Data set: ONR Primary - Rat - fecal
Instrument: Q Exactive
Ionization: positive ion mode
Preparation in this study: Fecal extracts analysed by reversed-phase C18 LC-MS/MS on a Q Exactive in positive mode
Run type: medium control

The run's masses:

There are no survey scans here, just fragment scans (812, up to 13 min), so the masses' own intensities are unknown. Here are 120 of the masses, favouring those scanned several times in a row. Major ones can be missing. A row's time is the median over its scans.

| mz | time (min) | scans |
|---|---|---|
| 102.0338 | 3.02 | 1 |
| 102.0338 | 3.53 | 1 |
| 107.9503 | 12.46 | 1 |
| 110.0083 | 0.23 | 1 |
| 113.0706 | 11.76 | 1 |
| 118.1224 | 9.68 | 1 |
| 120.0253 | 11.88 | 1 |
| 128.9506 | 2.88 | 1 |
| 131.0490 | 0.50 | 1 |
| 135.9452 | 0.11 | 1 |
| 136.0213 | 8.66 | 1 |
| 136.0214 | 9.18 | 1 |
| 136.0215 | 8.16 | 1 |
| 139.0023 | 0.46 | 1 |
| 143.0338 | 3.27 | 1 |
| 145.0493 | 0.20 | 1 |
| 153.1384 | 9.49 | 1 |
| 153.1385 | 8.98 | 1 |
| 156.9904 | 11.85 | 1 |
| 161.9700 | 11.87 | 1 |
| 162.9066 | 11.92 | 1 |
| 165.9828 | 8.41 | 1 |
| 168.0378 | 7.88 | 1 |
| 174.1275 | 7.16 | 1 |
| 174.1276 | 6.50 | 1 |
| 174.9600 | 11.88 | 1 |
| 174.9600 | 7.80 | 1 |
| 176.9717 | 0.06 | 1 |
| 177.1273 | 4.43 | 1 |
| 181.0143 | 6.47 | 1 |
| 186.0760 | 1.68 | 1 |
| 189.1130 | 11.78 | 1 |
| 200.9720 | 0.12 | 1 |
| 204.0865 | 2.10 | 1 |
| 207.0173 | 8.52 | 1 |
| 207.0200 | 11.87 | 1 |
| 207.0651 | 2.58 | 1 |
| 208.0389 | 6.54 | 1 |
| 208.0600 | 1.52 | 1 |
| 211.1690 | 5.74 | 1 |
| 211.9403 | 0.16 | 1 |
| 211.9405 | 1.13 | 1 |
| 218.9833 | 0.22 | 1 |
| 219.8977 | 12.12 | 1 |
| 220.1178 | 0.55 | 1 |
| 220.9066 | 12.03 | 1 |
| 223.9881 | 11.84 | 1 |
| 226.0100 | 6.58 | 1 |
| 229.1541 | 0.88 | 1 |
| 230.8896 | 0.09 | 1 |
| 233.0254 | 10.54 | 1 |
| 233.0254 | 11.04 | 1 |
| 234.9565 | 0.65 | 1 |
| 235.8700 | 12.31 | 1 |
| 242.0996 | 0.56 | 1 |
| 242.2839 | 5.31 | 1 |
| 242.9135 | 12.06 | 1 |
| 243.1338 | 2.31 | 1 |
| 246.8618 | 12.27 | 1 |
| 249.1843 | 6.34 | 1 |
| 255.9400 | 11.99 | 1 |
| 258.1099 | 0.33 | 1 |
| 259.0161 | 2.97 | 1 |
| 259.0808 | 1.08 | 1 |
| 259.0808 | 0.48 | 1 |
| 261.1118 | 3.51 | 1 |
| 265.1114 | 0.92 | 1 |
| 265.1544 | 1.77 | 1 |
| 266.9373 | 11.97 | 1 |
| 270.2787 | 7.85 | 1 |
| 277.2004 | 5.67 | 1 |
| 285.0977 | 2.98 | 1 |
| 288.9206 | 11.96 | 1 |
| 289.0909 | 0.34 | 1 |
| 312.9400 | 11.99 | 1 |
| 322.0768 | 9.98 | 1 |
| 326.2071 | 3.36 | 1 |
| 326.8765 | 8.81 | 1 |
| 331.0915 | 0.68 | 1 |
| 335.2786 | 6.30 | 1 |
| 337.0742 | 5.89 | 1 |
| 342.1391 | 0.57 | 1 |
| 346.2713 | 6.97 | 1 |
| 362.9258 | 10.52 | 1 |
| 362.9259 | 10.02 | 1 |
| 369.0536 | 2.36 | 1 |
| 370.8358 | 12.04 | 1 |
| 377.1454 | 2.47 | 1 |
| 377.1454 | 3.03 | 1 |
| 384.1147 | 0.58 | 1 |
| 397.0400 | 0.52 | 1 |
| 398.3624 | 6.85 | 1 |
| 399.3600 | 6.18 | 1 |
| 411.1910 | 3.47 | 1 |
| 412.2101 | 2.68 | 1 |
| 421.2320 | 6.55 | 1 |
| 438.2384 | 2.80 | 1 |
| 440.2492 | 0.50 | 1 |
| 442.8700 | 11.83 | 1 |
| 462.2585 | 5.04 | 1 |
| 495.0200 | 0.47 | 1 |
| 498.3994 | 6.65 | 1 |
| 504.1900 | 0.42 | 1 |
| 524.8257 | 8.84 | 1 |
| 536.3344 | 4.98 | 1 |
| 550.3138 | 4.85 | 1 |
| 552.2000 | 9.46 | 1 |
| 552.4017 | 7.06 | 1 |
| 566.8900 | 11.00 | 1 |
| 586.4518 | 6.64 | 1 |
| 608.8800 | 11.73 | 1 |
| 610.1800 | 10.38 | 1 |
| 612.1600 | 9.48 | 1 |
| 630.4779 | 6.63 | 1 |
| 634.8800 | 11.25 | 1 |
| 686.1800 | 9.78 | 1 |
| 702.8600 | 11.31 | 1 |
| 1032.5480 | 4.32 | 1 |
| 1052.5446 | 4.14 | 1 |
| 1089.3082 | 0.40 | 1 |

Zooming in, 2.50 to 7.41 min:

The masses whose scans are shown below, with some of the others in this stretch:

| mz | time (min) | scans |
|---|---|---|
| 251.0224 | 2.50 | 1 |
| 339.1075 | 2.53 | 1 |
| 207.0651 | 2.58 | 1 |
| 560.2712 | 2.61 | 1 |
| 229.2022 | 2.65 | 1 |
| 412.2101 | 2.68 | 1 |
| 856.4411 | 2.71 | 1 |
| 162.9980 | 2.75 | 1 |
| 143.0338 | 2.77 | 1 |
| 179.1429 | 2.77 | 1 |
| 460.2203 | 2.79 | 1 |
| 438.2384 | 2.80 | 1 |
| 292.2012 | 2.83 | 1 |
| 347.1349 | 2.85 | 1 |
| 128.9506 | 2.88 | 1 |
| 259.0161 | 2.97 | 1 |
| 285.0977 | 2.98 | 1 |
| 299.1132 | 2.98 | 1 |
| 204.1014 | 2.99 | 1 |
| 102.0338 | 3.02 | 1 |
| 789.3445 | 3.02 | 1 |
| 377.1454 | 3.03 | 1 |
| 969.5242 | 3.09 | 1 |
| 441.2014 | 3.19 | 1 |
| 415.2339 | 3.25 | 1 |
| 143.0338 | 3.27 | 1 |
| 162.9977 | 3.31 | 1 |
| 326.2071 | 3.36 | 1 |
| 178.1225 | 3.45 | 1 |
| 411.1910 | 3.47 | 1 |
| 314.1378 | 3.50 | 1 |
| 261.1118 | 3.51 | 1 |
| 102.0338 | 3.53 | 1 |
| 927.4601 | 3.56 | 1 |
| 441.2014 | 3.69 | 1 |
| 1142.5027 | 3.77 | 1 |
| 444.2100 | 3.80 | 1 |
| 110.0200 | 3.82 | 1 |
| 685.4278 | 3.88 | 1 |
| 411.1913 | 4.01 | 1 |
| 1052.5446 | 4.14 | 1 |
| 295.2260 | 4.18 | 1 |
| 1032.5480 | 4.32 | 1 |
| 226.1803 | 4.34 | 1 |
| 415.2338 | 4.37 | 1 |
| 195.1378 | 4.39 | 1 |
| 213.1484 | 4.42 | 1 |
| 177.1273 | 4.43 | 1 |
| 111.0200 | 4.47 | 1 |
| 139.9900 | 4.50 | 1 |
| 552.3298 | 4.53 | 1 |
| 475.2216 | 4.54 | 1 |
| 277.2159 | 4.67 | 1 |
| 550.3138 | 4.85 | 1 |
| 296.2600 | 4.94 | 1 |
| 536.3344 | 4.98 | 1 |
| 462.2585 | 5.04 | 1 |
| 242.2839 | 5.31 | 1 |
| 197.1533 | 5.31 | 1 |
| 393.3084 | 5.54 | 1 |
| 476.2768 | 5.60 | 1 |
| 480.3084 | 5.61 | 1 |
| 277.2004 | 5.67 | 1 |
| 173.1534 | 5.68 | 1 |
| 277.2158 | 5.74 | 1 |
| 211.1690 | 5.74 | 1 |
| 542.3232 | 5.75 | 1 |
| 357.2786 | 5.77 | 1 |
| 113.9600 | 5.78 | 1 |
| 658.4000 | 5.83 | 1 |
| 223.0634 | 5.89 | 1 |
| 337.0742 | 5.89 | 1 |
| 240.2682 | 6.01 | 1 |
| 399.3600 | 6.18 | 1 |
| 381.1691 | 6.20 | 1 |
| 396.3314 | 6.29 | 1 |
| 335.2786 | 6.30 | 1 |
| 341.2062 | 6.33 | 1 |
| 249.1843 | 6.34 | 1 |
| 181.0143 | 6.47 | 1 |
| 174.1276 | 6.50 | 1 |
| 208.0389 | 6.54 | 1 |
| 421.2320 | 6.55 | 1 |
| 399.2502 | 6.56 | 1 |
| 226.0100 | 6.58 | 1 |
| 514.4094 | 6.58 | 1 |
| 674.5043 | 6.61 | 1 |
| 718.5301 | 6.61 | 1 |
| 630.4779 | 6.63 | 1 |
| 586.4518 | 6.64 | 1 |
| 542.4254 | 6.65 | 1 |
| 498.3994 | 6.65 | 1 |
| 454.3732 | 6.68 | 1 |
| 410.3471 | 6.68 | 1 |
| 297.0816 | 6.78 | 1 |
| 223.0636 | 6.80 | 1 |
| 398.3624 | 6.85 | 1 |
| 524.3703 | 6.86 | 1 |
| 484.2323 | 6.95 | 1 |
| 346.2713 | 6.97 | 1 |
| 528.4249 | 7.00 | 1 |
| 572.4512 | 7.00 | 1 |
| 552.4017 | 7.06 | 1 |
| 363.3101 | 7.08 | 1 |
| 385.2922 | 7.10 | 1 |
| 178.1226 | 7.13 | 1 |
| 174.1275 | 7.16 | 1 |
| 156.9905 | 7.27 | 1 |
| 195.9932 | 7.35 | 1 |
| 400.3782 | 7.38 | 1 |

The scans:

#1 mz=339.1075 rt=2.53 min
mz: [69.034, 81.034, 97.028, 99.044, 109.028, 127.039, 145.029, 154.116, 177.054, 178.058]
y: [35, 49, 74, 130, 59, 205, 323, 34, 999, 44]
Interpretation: Ion formula C16H19O8+; adduct and structure open. Estimated probability 0.98.
Peak assignments: 177.054 C10H9O3+ | 145.029 C9H5O2+ | 127.039 C6H7O3+ | 109.028 C6H5O2+ | 99.044 C5H7O2+ | 97.028 C5H5O2+ | 81.034 C5H5O+

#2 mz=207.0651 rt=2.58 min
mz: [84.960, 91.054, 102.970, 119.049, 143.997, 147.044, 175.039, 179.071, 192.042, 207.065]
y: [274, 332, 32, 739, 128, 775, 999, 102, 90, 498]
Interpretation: Sinapic acid, C11H12O5, [M+H-H2O]+, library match (level 2). SMILES COc1cc(C=CC(=O)O)cc(OC)c1O. Belongs to Phenylpropanoids and polyketides > Cinnamic acids and derivatives.
Peak assignments: 207.065 C11H11O4+ (precursor) | 179.071 C10H11O3+ | 175.039 C10H7O3+ | 147.044 C9H7O2+ coumaroyl acylium | 119.049 C8H7O+ | 91.054 C7H7+ benzyl/tropylium

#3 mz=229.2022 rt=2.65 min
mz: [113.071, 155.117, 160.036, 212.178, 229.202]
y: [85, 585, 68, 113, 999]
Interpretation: C11H25N4O+; most likely C11H24N4O as [M+H]+. No structure assigned. Estimated probability 0.91.
Peak assignments: 229.202 C11H25N4O+ (precursor) | 155.117 C8H15N2O+ | 113.071 C5H9N2O+
Ranked candidates for C11H24N4O [M+H]+: NCCCNCCCCN1CCCNC1=O (in silico), p=0.15 | N-(3-aminopropyl)-N'-(3-isocyanatopropyl)butane-1,4-diamine, NCCCNCCCCNCCCN=C=O, p=0.03 | other, p=0.82

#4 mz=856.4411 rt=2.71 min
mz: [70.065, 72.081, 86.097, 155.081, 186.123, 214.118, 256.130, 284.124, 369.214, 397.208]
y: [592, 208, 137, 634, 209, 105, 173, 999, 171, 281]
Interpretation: C37H62N9O14+; most likely C37H61N9O14 as [M+H]+. No structure assigned. Estimated probability 0.96. Class: Carboxylic acids and derivatives.
Peak assignments: 284.124 C12H18N3O5+ | 214.118 C9H16N3O3+ | 186.123 C8H16N3O2+ | 155.081 C7H11N2O2+ | 86.097 C5H12N+ | 72.081 C4H10N+ | 70.065 C4H8N+

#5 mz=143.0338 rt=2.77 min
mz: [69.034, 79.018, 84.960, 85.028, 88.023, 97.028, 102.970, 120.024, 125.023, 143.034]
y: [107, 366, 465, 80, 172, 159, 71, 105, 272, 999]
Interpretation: Ion formula C6H7O4+; adduct and structure open. Estimated probability 1.00.
Peak assignments: 143.034 C6H7O4+ (precursor) | 125.023 C6H5O3+ | 97.028 C5H5O2+ | 85.028 C4H5O2+ | 79.018 C5H3O+ | 69.034 C4H5O+
Ranked candidates for C6H6O4 [M+H]+: O=c1cc(O)oc(CO)c1, p=0.04 | O=c1ccoc(CO)c1O, p=0.04 | 3-hydroxy-5-(hydroxymethyl)pyran-4-one, O=c1c(O)cocc1CO, p=0.03 | other, p=0.89

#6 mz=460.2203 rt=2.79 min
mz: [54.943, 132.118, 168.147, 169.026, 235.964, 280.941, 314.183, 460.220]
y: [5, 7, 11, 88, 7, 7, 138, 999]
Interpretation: C25H31N3NaO4+; most likely C25H31N3O4 as [M+Na]+. No structure assigned. Estimated probability 0.94.
Peak assignments: 460.220 C25H31N3NaO4+ (precursor) | 314.183 C16H25N3NaO2+ | 169.026 C9H6NaO2+ | 168.147 C7H19N3Na+
Ranked candidates for C25H31N3O4 [M+Na]+: NCCCNCCCCN(C(=O)C=Cc1ccc(O)cc1)C(=O)C=Cc1ccc(O)cc1, p=0.10 | Dicoumaroyl Spermidine, O=C(C=Cc1ccc(O)cc1)NCCCCNCCCNC(=O)C=Cc1ccc(O)cc1, p=0.04 | other, p=0.86

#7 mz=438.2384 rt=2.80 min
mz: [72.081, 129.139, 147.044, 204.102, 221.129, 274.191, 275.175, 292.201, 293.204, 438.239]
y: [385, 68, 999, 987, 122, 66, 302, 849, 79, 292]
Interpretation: Comes out with scan 6, and together they fit one molecule, C25H31N3O4, as [M+Na]+ there and [M+H]+ here. [M+H]+, C25H31N3O4, O=C(C=Cc1ccc(O)cc1)NCCCCNCCCNC(=O)C=Cc1ccc(O)cc1, Dicoumaroyl Spermidine [level 2]. Compound class: Benzenoids / Benzene and substituted derivatives.
Peak assignments: 438.239 C25H32N3O4+ (precursor) | 292.201 C16H26N3O2+ | 275.175 C16H23N2O2+ | 274.191 C16H24N3O+ | 221.129 C12H17N2O2+ | 204.102 C12H14NO2+ | 147.044 C9H7O2+ coumaroyl acylium | 129.139 C7H17N2+ | 72.081 C4H10N+

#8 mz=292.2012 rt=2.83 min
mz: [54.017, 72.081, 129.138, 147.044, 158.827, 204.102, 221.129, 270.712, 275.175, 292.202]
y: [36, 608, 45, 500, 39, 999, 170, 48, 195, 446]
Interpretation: Ion formula C16H26N3O2+; adduct and structure open. Estimated probability 1.00.
Peak assignments: 292.202 C16H26N3O2+ (precursor) | 275.175 C16H23N2O2+ | 221.129 C12H17N2O2+ | 204.102 C12H14NO2+ | 147.044 C9H7O2+ | 129.138 C7H17N2+ | 72.081 C4H10N+

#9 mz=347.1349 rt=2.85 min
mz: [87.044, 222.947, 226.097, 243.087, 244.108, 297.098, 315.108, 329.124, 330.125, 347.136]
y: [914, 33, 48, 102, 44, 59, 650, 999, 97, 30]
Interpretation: C16H19N4O5+; most likely C16H18N4O5 as [M+H]+. No structure assigned. Estimated probability 0.91.
Peak assignments: 347.136 C16H19N4O5+ (precursor) | 329.124 C16H17N4O4+ | 315.108 C15H15N4O4+ | 297.098 C15H13N4O3+ | 244.108 C13H14N3O2+ | 243.087 C12H11N4O2+ | 226.097 C13H12N3O+ | 87.044 C4H7O2+

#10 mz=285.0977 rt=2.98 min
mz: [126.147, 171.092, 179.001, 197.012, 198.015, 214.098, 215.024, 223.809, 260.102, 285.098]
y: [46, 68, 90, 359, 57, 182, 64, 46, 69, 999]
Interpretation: Reads as calcium adduct ion (CaC10H22O5Na+). Estimated probability 0.51.

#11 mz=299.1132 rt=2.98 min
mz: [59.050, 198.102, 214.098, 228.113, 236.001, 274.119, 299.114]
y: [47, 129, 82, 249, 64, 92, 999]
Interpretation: Ion formula C15H15N4O3+; adduct and structure open. Another ion of the same compound would help confirm this. Estimated probability 0.94.
Peak assignments: 299.114 C15H15N4O3+ (precursor) | 228.113 C13H14N3O+ | 198.102 C12H12N3+ | 59.050 C3H7O+

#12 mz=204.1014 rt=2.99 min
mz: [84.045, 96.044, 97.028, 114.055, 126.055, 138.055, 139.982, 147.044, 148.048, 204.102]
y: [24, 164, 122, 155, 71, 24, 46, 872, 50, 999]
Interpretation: Ion formula C12H14NO2+; adduct and structure open. Estimated probability 0.99.
Peak assignments: 204.102 C12H14NO2+ (precursor) | 147.044 C9H7O2+ | 126.055 C6H8NO2+ | 114.055 C5H8NO2+ | 97.028 C5H5O2+ | 96.044 C5H6NO+

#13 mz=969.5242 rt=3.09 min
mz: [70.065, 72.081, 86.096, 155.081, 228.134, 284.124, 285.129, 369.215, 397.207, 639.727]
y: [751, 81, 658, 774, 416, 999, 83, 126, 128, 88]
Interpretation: Low-mass fragments fit 155.081 C7H11N2O2+, 86.096 C5H12N+, 72.081 C4H10N+, 70.065 C4H8N+.

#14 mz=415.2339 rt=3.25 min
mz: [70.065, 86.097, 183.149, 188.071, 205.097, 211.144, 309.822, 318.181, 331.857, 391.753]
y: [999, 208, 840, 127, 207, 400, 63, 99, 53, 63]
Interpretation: C22H31N4O4+; most likely C22H30N4O4 as [M+H]+. No structure assigned. Estimated probability 0.99.
Peak assignments: 318.181 C17H24N3O3+ | 211.144 C11H19N2O2+ | 205.097 C11H13N2O2+ | 188.071 C11H10NO2+ | 183.149 C10H19N2O+ | 86.097 C5H12N+ | 70.065 C4H8N+
Ranked candidates for C22H30N4O4 [M+H]+: CC(C)CC(NC(=O)C1CCCN1)C(=O)NC(Cc1c[nH]c2ccccc12)C(=O)O, p=0.23 | CCC(C)C(NC(=O)C1CCCN1)C(=O)NC(Cc1c[nH]c2ccccc12)C(=O)O, p=0.10 | other, p=0.67

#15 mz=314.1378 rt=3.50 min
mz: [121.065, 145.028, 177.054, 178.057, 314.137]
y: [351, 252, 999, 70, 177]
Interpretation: Ion formula C18H20NO4+; adduct and structure open. Estimated probability 1.00. Class: Phenols.
Peak assignments: 314.137 C18H20NO4+ (precursor) | 177.054 C10H9O3+ | 145.028 C9H5O2+ | 121.065 C8H9O+

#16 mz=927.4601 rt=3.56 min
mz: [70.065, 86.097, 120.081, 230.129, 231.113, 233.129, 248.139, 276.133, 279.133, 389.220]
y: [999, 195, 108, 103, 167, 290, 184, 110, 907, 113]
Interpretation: Ion formula C48H63N8O11+; adduct and structure open. Estimated probability 0.94.
Peak assignments: 389.220 C21H25N8+ | 279.133 C14H19N2O4+ | 248.139 C13H18N3O2+ | 233.129 C13H17N2O2+ | 231.113 C13H15N2O2+ | 230.129 C13H16N3O+ | 120.081 C8H10N+ | 86.097 C5H12N+ | 70.065 C4H8N+

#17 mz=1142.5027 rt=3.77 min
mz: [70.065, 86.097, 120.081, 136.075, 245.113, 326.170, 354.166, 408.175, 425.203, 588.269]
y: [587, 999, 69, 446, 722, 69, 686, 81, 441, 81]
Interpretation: Low-mass fragments fit 136.075 C8H10NO+, 120.081 C8H10N+, 86.097 C5H12N+, 70.065 C4H8N+.

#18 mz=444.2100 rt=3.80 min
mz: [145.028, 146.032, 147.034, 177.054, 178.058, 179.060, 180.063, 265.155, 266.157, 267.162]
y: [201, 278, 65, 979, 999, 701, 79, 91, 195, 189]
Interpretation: Tentative composition C21H31N3NaO6+. Another ion of the same compound would help confirm this. Estimated probability 0.72.
Peak assignments: 267.162 C18H21NO+• | 179.060 C12H7N2+ | 178.058 C6H9N3NaO2+ | 177.054 C10H9O3+ | 146.032 C5H5N3NaO+ | 145.028 C9H5O2+

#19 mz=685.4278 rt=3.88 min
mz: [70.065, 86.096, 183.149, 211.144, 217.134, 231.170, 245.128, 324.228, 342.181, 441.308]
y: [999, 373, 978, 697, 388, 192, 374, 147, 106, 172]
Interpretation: C36H57N6O7+; most likely C36H56N6O7 as [M+H]+. No structure assigned. Estimated probability 0.96. Class: Polypeptides.
Peak assignments: 441.308 C22H41N4O5+ | 342.181 C19H24N3O3+ | 324.228 C17H30N3O3+ | 245.128 C14H17N2O2+ | 231.170 C11H23N2O3+ | 217.134 C13H17N2O+ | 211.144 C11H19N2O2+ | 183.149 C10H19N2O+ | 86.096 C5H12N+ | 70.065 C4H8N+

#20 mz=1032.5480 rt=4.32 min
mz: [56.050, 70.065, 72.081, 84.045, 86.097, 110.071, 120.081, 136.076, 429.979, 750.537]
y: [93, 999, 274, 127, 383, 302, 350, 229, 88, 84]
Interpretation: Tentative composition C49H75N11NaO12+. Another ion of the same compound would help confirm this. Estimated probability 0.76.
Peak assignments: 136.076 C8H10NO+ | 120.081 C8H10N+ | 110.071 C5H8N3+ | 86.097 C5H12N+ | 84.045 C4H6NO+ | 72.081 C4H10N+ | 70.065 C4H8N+ | 56.050 C3H6N+

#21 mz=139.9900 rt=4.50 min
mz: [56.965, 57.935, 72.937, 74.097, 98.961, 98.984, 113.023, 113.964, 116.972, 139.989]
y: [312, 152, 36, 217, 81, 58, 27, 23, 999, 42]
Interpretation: Likely inorganic or metal-containing ion. Estimated probability 0.80.

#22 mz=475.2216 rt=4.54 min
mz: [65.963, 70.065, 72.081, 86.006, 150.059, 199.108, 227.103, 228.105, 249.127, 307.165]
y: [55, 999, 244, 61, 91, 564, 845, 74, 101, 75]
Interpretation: C20H35N4O7S+; most likely C20H34N4O7S as [M+H]+. No structure assigned. Estimated probability 0.98. Class: Polypeptides.
Peak assignments: 307.165 C16H23N2O4+ | 227.103 C10H15N2O4+ | 199.108 C9H15N2O3+ | 150.059 C5H12NO2S+ | 86.006 C3H4NS+ | 72.081 C4H10N+ | 70.065 C4H8N+
Ranked candidates for C20H34N4O7S [M+H]+: CSCCC(NC(=O)C(NC(=O)C(CCC(=O)O)NC(=O)C1CCCN1)C(C)C)C(=O)O (in silico), p=0.21 | other, p=0.79

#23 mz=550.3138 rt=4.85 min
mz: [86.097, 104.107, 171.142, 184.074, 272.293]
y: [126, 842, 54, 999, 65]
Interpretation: Tentative composition C26H49NO9P+. Estimated probability 0.88. Class: Glycerophospholipids. This scan alone may not settle the call.
Peak assignments: 184.074 C5H15NO4P+ | 104.107 C5H14NO+ | 86.097 C5H12N+

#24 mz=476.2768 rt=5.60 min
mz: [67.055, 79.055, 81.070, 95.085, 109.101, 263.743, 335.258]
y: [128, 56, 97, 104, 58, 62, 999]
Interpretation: Lipid: LPE 18:3 (C23H42NO7P, [M+H]+).
Peak assignments: 335.258 C21H35O3+ | 109.101 C8H13+ | 95.085 C7H11+ | 81.070 C6H9+ | 79.055 C6H7+ | 67.055 C5H7+

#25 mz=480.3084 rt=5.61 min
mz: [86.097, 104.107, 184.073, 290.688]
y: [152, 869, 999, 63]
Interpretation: Tentatively the lipid LPC 15:1 (C23H46NO7P, [M+H]+). Estimated probability 0.57.
Peak assignments: 184.073 C5H15NO4P+ | 104.107 C5H14NO+ | 86.097 C5H12N+

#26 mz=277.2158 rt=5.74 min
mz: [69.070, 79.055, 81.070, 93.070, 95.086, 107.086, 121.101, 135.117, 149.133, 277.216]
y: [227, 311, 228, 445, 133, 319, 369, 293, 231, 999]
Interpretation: Lipid FA 18:3;O (C18H30O3, [M+H-H2O]+), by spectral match. The places of the oxygens and of any double bond are not determined. Belongs to fatty acid.
Peak assignments: 277.216 C18H29O2+ (precursor) | 149.133 C11H17+ | 135.117 C10H15+ | 121.101 C9H13+ | 107.086 C8H11+ | 95.086 C7H11+ | 93.070 C7H9+ | 81.070 C6H9+ | 79.055 C6H7+ | 69.070 C5H9+

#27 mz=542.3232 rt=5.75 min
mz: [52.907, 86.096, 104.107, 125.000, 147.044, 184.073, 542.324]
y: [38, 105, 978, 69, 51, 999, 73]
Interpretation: Fragments are those of a lysophosphatidylcholine. Mass fits LPC 20:5, C28H48NO7P, as [M+H]+.
Peak assignments: 542.324 C28H49NO7P+ (precursor) | 184.073 C5H15NO4P+ | 147.044 C9H7O2+ | 125.000 C2H6O4P+ | 104.107 C5H14NO+ | 86.096 C5H12N+

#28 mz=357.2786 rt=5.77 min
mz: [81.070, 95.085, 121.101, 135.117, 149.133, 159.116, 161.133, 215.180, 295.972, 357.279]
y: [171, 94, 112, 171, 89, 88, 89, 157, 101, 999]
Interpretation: Ion formula C24H37O2+; adduct and structure open. Estimated probability 0.97.
Peak assignments: 357.279 C24H37O2+ (precursor) | 215.180 C16H23+ | 161.133 C12H17+ | 159.116 C12H15+ | 149.133 C11H17+ | 135.117 C10H15+ | 121.101 C9H13+ | 95.085 C7H11+ | 81.070 C6H9+

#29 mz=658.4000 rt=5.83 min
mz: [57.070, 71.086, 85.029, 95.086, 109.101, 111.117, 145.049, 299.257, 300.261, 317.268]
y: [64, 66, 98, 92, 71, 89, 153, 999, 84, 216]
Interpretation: Tentative composition C30H60NO14+.
Peak assignments: 317.268 C18H37O4+ | 299.257 C18H35O3+ | 145.049 C6H9O4+ | 111.117 C8H15+ | 109.101 C8H13+ | 95.086 C7H11+ | 85.029 C4H5O2+ | 71.086 C5H11+ | 57.070 C4H9+

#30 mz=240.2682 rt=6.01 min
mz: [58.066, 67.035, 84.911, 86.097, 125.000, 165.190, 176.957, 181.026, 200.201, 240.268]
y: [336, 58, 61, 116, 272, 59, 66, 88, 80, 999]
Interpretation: Ion formula C16H34N+; adduct and structure open. This scan alone may not settle the call.

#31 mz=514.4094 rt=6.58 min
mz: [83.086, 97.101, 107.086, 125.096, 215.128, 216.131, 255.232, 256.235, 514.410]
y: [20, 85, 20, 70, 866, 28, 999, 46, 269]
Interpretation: Tentative composition C29H56NO6+. Estimated probability 0.74.
Peak assignments: 514.410 C29H56NO6+ (precursor) | 255.232 C16H31O2+ | 215.128 C11H19O4+ | 125.096 C8H13O+ | 97.101 C7H13+

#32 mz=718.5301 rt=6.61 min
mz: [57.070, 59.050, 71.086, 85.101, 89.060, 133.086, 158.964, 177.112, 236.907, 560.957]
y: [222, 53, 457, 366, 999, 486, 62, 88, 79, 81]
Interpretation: C35H76NO13+; most likely C35H72O13 as [M+NH4]+. No structure assigned. Estimated probability 0.96. Class: Organooxygen compounds.
Peak assignments: 177.112 C8H17O4+ | 133.086 C6H13O3+ | 89.060 C4H9O2+ | 85.101 C6H13+ | 71.086 C5H11+ | 59.050 C3H7O+ | 57.070 C4H9+
Ranked candidates for C35H72O13 [M+NH4]+: CCCCCCCCCCCOCCOCCOCCOCCOCCOCCOCCOCCOCCOCCOCCOCCO, p=0.48 | other, p=0.52

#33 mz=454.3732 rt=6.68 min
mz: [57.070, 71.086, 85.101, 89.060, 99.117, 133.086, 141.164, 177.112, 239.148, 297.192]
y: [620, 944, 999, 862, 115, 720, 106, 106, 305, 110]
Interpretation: C23H52NO7+; most likely C23H48O7 as [M+NH4]+. No structure assigned. Estimated probability 0.99. Class: Organooxygen compounds.
Peak assignments: 239.148 C10H23O6+ | 177.112 C8H17O4+ | 141.164 C10H21+ | 133.086 C6H13O3+ | 99.117 C7H15+ | 89.060 C4H9O2+ | 85.101 C6H13+ | 71.086 C5H11+ | 57.070 C4H9+
Ranked candidates for C23H48O7 [M+NH4]+: CCCCCCCCCCOCC(C)OCCOCCOCCOCCOCCO (in silico), p=0.17 | other, p=0.83

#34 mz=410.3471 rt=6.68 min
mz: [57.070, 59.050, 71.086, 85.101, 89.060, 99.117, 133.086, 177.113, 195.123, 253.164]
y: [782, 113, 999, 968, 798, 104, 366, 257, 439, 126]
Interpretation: C21H48NO6+; most likely C21H44O6 as [M+NH4]+. No structure assigned. Estimated probability 0.97. Class: Organooxygen compounds.
Peak assignments: 253.164 C11H25O6+ | 195.123 C8H19O5+ | 99.117 C7H15+ | 85.101 C6H13+ | 71.086 C5H11+ | 59.050 C3H7O+ | 57.070 C4H9+
Ranked candidates for C21H44O6 [M+NH4]+: CCCCCCCCCCOCC(C)OCCOCCOCCOCCO (in silico), p=0.09 | CCCCCCCCCCOCCCOCCOCCOCCOCCO (in silico), p=0.05 | other, p=0.86

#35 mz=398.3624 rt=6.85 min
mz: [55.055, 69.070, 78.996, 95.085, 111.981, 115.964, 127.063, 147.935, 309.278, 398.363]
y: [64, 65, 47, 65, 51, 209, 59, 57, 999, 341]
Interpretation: Ion formula C24H48NO3+; adduct and structure open. Estimated probability 0.97.
Peak assignments: 398.363 C24H48NO3+ (precursor) | 309.278 C20H37O2+ | 95.085 C7H11+ | 69.070 C5H9+ | 55.055 C4H7+

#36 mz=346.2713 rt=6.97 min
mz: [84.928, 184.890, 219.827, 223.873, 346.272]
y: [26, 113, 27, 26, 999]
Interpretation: Ion formula C20H37NNaO2+; adduct and structure open. Another ion of the same compound would help confirm this.

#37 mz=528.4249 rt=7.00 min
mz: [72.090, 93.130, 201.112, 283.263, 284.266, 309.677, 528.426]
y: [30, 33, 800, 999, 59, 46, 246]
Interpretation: Tentative formulas, best first: C30H58NO6+ 0.68. Under C30H58NO6+: peaks explained: 283.263 C18H35O2+, 201.112 C10H17O4+.

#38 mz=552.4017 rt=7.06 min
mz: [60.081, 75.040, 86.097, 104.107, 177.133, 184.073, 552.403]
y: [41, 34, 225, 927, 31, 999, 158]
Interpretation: Fragments are those of a lysophosphatidylcholine. Mass fits LPC 20:0, C28H58NO7P, as [M+H]+. Branching and the place of the chain on the backbone are not determined.
Peak assignments: 552.403 C28H59NO7P+ (precursor) | 184.073 C5H15NO4P+ | 104.107 C5H14NO+ | 86.097 C5H12N+ | 60.081 C3H10N+

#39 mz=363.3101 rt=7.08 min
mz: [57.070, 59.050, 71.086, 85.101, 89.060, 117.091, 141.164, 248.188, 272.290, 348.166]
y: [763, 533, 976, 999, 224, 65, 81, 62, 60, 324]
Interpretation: C20H43O5+; most likely C20H42O5 as [M+H]+. No structure assigned. Estimated probability 0.96. Class: Organooxygen compounds.
Peak assignments: 141.164 C10H21+ | 117.091 C6H13O2+ | 85.101 C6H13+ | 71.086 C5H11+ | 59.050 C3H7O+ | 57.070 C4H9+
Ranked candidates for C20H42O5 [M+H]+: CCCCCCCCCCOCC(C)OCC(C)OCCOCCO (in silico), p=0.15 | other, p=0.85

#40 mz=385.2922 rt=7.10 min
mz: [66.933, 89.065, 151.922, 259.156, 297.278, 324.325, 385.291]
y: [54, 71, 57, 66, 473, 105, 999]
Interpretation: Appears at about the same time as scan 39, and together they fit one molecule, C20H42O5, as [M+H]+ there and [M+Na]+ here. So this ion is probably C20H42NaO5+.
Peak assignments: 385.291 C20H42NaO5+ (precursor) | 297.278 C19H37O2+

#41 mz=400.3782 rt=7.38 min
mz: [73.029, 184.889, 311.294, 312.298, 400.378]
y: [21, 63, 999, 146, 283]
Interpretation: [M]+ of C24H50NO3; a weak lead is 2-hydroxyethyl-dimethyl-(2-octadecanoyloxyethyl)azanium, CCCCCCCCCCCCCCCCCC(=O)OCC[N+](C)(C)CCO or something close to it. Estimated probability 0.51.
Peak assignments: 400.378 C24H50NO3+ (precursor) | 311.294 C20H39O2+
Ranked candidates for C24H50NO3 [M]+: 2-hydroxyethyl-dimethyl-(2-octadecanoyloxyethyl)azanium, CCCCCCCCCCCCCCCCCC(=O)OCC[N+](C)(C)CCO, p=0.37 | other, p=0.63

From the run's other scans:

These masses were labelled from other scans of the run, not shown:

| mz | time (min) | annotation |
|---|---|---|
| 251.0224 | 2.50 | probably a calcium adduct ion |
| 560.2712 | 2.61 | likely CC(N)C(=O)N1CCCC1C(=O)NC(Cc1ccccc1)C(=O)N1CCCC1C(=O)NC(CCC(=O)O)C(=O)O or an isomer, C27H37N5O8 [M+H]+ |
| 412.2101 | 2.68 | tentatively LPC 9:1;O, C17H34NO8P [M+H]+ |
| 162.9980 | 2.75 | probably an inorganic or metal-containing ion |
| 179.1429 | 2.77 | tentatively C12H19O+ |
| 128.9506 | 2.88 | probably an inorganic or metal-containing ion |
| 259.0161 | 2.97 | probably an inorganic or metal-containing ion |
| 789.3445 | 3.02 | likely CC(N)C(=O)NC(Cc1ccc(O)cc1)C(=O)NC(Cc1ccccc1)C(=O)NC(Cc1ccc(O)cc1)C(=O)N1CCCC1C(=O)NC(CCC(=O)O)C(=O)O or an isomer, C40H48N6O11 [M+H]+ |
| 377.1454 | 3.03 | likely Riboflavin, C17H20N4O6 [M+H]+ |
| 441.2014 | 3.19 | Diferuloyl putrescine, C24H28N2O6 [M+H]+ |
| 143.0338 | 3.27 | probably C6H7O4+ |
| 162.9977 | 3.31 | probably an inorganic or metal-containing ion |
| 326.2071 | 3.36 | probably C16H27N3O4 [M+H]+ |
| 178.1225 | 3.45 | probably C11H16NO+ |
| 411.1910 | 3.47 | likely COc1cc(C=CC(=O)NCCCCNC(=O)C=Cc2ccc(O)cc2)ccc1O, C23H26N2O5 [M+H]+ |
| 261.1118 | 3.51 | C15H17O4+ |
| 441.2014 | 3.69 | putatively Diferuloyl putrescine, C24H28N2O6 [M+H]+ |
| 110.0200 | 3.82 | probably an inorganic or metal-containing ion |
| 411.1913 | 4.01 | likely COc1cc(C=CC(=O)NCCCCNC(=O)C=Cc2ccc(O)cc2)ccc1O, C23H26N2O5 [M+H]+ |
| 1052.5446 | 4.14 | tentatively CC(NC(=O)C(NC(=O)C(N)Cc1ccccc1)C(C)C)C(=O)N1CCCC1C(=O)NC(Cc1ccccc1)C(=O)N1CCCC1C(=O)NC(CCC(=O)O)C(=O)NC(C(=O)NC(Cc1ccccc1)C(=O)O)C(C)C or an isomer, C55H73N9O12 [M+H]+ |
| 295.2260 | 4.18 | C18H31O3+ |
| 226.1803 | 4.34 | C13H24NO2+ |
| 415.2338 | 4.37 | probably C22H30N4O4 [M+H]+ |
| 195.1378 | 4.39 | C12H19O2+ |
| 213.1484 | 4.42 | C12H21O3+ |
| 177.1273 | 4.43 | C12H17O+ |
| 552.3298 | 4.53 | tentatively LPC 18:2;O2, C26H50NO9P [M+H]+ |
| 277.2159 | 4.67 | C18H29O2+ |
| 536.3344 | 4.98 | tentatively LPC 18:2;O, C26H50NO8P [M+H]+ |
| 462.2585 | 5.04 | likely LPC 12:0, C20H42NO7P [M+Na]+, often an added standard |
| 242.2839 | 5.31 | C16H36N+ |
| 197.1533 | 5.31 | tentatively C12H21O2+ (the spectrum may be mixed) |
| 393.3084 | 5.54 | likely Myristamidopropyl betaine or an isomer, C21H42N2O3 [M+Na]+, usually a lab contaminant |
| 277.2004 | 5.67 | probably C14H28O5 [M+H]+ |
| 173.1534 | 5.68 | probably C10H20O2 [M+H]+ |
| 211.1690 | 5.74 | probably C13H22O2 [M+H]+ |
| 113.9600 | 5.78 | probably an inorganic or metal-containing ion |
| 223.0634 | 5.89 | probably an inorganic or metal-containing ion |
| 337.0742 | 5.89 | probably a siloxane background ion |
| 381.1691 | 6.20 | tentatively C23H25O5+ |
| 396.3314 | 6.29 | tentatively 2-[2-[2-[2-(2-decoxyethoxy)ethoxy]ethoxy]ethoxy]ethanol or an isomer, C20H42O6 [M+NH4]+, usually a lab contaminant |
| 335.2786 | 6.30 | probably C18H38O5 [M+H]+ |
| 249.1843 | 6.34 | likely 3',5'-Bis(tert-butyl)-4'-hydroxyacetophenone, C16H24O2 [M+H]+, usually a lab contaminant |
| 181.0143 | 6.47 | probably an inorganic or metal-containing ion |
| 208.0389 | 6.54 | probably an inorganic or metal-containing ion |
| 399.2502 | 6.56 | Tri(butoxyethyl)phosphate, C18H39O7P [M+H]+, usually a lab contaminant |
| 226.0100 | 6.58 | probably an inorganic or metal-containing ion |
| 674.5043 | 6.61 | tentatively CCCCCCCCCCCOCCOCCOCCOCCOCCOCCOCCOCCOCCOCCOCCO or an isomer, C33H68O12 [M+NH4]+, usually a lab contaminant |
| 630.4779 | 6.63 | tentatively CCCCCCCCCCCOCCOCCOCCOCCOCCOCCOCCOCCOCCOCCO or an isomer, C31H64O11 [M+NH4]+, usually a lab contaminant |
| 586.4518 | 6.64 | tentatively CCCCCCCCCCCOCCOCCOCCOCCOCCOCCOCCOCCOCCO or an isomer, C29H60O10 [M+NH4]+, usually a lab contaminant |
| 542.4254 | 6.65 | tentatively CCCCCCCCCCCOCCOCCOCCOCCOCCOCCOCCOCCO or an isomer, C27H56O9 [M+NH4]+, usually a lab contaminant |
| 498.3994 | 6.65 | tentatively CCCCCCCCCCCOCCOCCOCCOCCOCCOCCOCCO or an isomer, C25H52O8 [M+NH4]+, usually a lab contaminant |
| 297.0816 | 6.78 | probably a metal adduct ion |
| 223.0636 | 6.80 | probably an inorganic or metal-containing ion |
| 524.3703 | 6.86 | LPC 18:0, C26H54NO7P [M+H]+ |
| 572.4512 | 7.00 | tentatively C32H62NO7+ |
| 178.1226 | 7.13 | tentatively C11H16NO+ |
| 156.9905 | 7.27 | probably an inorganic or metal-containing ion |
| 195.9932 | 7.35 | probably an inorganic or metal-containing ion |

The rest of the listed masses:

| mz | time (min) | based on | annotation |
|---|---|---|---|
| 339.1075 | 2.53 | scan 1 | C16H19O8+ |
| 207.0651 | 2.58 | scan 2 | putatively Sinapic acid, C11H12O5 [M+H-H2O]+ |
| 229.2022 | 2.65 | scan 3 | probably C11H24N4O [M+H]+ |
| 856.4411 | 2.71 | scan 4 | probably C37H61N9O14 [M+H]+ |
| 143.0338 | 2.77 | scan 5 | C6H7O4+ |
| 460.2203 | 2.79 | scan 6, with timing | probably [M+Na]+ of the molecule that gives 438.2384 (putatively Dicoumaroyl Spermidine) |
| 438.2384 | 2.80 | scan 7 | putatively Dicoumaroyl Spermidine, C25H31N3O4 [M+H]+ |
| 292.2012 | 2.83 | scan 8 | C16H26N3O2+ |
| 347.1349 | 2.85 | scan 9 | probably C16H18N4O5 [M+H]+ |
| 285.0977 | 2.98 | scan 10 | probably a calcium adduct ion |
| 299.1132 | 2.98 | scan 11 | probably C15H15N4O3+ |
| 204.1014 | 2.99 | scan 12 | C12H14NO2+ |
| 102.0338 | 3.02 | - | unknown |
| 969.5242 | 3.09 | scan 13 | unknown |
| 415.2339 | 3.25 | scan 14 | probably C22H30N4O4 [M+H]+ |
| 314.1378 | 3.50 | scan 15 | C18H20NO4+ |
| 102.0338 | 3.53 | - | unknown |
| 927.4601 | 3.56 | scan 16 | C48H63N8O11+ |
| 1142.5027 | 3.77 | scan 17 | unknown |
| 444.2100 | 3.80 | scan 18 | tentatively C21H31N3NaO6+ |
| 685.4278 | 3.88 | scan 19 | probably C36H56N6O7 [M+H]+ |
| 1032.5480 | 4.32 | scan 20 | tentatively C49H75N11NaO12+ |
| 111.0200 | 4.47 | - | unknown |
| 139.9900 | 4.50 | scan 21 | probably an inorganic or metal-containing ion |
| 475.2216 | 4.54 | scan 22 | probably C20H34N4O7S [M+H]+ |
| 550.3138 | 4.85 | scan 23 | tentatively C26H49NO9P+ |
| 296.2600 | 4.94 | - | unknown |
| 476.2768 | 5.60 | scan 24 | LPE 18:3, C23H42NO7P [M+H]+ |
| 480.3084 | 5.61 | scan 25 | tentatively LPC 15:1, C23H46NO7P [M+H]+ |
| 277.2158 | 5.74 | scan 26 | putatively FA 18:3;O, C18H30O3 [M+H-H2O]+ |
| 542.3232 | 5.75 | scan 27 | LPC 20:5, C28H48NO7P [M+H]+ |
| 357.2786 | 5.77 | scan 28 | C24H37O2+ |
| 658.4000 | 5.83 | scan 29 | tentatively C30H60NO14+ |
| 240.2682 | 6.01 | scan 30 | probably C16H34N+ |
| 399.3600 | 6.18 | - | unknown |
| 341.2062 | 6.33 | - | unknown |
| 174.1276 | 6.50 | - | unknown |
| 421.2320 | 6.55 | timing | probably [M+Na]+ of the molecule that gives 399.2502 (Tri(butoxyethyl)phosphate), usually a lab contaminant |
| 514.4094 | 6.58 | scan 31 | tentatively C29H56NO6+ |
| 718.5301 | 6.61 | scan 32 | probably C35H72O13 [M+NH4]+, in a PEG-type series, so probably a contaminant |
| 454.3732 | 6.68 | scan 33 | probably C23H48O7 [M+NH4]+, in a PEG-type series, so probably a contaminant |
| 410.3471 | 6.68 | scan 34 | probably C21H44O6 [M+NH4]+, in a PEG-type series, so probably a contaminant |
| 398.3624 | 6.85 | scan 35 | C24H48NO3+ |
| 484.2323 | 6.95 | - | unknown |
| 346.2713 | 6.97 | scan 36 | probably C20H37NNaO2+ |
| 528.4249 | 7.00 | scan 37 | unknown |
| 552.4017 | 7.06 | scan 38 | LPC 20:0, C28H58NO7P [M+H]+ |
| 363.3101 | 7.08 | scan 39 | probably C20H42O5 [M+H]+ |
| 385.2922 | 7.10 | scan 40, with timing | probably [M+Na]+ of the molecule that gives 363.3101 (C20H42O5) |
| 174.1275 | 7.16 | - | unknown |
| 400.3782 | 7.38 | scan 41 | tentatively 2-hydroxyethyl-dimethyl-(2-octadecanoyloxyethyl)azanium or an isomer, C24H50NO3 [M]+, usually a lab contaminant |

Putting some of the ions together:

- At 2.80 min, 2 masses probably come from one molecule, putatively Dicoumaroyl Spermidine (C25H31N3O4): 438.2384 [M+H]+ and 460.2203 [M+Na]+.
- At 6.56 min, 2 masses probably come from one molecule, Tri(butoxyethyl)phosphate (C18H39O7P), usually a lab contaminant: 399.2502 [M+H]+ and 421.2320 [M+Na]+.
- At 7.08 min, 2 masses probably come from one molecule, C20H42O5: 363.3101 [M+H]+ and 385.2922 [M+Na]+.